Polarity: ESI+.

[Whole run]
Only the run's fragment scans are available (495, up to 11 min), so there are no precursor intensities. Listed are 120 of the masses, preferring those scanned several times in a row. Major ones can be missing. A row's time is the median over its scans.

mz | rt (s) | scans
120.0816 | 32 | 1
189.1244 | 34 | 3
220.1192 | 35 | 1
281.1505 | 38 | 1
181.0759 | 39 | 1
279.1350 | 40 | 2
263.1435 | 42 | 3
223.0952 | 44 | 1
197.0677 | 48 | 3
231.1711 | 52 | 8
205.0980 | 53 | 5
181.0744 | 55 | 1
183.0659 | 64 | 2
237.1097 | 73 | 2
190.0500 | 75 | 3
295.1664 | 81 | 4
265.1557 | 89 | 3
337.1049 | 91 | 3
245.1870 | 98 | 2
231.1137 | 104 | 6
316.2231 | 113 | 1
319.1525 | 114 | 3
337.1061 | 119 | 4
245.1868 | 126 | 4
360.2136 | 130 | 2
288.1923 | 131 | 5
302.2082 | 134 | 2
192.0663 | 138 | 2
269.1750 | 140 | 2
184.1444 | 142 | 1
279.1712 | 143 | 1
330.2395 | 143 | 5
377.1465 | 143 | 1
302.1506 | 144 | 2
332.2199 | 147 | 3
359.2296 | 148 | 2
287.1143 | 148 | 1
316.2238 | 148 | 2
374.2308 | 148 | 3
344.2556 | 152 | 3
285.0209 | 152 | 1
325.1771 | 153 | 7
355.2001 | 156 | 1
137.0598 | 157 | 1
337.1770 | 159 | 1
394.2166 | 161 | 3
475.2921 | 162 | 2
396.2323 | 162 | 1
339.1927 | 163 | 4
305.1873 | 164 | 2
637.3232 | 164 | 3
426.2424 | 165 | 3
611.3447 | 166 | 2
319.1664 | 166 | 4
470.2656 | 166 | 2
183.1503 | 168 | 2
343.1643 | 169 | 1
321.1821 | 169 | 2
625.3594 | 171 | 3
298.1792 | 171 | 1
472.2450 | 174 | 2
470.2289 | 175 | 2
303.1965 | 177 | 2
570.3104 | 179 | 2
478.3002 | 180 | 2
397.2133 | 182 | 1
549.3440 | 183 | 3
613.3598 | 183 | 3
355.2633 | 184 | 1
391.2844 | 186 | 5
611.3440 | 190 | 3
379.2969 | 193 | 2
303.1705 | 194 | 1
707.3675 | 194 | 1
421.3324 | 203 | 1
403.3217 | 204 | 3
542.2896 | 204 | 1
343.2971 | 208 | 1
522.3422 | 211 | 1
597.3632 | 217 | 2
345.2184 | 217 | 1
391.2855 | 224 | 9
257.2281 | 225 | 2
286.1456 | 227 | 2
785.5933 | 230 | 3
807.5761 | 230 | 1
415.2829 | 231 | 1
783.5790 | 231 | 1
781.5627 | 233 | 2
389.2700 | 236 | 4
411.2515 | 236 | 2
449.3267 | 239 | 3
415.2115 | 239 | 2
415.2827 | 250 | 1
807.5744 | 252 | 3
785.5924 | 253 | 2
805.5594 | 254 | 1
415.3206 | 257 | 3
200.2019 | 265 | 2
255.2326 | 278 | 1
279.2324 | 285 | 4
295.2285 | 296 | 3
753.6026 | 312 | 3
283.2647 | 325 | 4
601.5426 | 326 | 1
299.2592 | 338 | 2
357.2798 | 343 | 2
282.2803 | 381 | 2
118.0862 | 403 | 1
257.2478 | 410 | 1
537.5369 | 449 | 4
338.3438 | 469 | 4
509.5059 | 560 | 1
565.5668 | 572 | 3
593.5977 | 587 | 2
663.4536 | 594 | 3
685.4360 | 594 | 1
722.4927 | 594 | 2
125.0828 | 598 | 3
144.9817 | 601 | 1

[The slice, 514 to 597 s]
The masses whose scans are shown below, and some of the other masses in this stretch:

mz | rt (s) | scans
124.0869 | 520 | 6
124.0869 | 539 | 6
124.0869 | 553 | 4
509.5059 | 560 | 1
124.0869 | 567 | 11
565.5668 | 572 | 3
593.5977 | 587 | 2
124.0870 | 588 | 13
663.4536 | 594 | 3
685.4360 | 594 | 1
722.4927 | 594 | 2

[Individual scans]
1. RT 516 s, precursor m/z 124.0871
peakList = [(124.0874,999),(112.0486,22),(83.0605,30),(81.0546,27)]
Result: Composition C6H10N3+; not identified further.

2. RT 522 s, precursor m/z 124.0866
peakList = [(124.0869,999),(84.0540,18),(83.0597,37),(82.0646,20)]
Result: Assigned ions: 83.0597 C4H7N2+, 82.0646 C5H8N+. Composition C6H10N3+; not identified further. Estimated probability 1.00.

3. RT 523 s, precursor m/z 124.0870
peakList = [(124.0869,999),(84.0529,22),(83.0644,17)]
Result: Composition C6H10N3+; not identified further. This scan alone may not settle the call.

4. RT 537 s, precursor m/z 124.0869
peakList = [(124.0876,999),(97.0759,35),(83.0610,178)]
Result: Mass differences fit HCN to 97.0759. Composition C6H10N3+; not identified further. This scan alone may not settle the call. Estimated probability 0.97.

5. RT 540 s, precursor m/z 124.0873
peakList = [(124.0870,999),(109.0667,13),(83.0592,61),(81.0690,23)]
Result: Composition C6H10N3+; not identified further. Estimated probability 1.00.

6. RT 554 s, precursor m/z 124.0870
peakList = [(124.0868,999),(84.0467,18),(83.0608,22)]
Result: Composition C6H10N3+; not identified further. This scan alone may not settle the call. Estimated probability 0.97.

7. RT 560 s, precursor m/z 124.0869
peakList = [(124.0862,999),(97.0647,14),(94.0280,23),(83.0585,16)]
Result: Composition C6H10N3+; not identified further. This scan alone may not settle the call.

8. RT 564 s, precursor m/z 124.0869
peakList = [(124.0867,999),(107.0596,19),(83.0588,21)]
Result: Mass differences fit NH3 to 107.0596. Composition C6H10N3+; not identified further. This scan alone may not settle the call.

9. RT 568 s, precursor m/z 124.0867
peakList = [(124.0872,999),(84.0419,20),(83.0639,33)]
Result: Composition C6H10N3+; not identified further. This scan alone may not settle the call.

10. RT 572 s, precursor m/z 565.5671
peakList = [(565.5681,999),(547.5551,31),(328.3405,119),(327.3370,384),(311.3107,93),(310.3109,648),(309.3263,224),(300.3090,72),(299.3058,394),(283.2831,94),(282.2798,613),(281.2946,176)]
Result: Likely N-[2-(hexadecanoylamino)ethyl]octadecanamide, CCCCCCCCCCCCCCCCCC(=O)NCCNC(=O)CCCCCCCCCCCCCCC or a close isomer (C36H72N2O2, [M+H]+). Estimated probability 0.73. Class: Fatty Acyls.

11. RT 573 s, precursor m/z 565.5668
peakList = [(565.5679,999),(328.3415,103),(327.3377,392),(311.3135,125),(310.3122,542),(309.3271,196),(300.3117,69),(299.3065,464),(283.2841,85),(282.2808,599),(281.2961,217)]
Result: Likely N-[2-(hexadecanoylamino)ethyl]octadecanamide, CCCCCCCCCCCCCCCCCC(=O)NCCNC(=O)CCCCCCCCCCCCCCC or a close isomer (C36H72N2O2, [M+H]+). Estimated probability 0.73.

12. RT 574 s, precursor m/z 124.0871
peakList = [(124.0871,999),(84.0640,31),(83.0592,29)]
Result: Composition C6H10N3+; not identified further. This scan alone may not settle the call.

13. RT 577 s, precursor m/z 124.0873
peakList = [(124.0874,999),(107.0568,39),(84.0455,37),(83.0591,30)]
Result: Best ion formula, uncertain: C6H10N3+. This scan alone may not settle the call.

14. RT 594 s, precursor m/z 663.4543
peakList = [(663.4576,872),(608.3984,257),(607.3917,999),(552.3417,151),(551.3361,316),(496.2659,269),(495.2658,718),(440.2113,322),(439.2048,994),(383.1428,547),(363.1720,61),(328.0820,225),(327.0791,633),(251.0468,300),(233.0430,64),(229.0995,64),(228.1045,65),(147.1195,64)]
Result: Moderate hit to Tris(2,4-di-tert-butylphenyl)phosphate, CC(C)(C)c1ccc(OP(=O)(Oc2ccc(C(C)(C)C)cc2C(C)(C)C)Oc2ccc(C(C)(C)C)cc2C(C)(C)C)c(C(C)(C)C)c1; C42H63O4P as [M+H]+. The formula is firmer than the structure. Class: Organic acids and derivatives > Organic phosphoric acids and derivatives.

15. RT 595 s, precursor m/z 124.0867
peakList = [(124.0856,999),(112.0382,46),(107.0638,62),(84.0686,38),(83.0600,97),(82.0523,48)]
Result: Composition C6H10N3+; not identified further. Estimated probability 1.00.

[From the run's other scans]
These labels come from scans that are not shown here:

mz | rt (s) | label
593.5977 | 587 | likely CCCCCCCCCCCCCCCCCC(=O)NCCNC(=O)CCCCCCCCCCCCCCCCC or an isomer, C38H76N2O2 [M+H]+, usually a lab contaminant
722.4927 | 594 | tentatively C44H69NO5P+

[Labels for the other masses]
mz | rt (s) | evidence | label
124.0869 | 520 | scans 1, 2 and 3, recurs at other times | probably C6H10N3+ (perhaps background, or a peak's tail)
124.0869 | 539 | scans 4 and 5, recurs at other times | probably C6H10N3+ (perhaps background, or a peak's tail)
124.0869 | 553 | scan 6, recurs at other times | probably C6H10N3+ (perhaps background, or a peak's tail)
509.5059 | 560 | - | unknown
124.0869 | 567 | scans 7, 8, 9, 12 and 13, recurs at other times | probably C6H10N3+ (perhaps background, or a peak's tail)
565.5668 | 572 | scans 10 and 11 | likely N-[2-(hexadecanoylamino)ethyl]octadecanamide or an isomer, C36H72N2O2 [M+H]+, usually a lab contaminant
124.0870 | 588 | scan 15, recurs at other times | C6H10N3+ (perhaps background, or a peak's tail)
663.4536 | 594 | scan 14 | tentatively Tris(2,4-di-tert-butylphenyl)phosphate or an isomer, C42H63O4P [M+H]+, usually a lab contaminant
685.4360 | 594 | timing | probably [M+Na]+ of the molecule that gives 663.4536 (tentatively Tris(2,4-di-tert-butylphenyl)phosphate or an isomer), usually a lab contaminant

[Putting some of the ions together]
- At 594 s, 2 masses probably come from one molecule, tentatively Tris(2,4-di-tert-butylphenyl)phosphate or an isomer (C42H63O4P), usually a lab contaminant: 663.4536 [M+H]+ and 685.4360 [M+Na]+.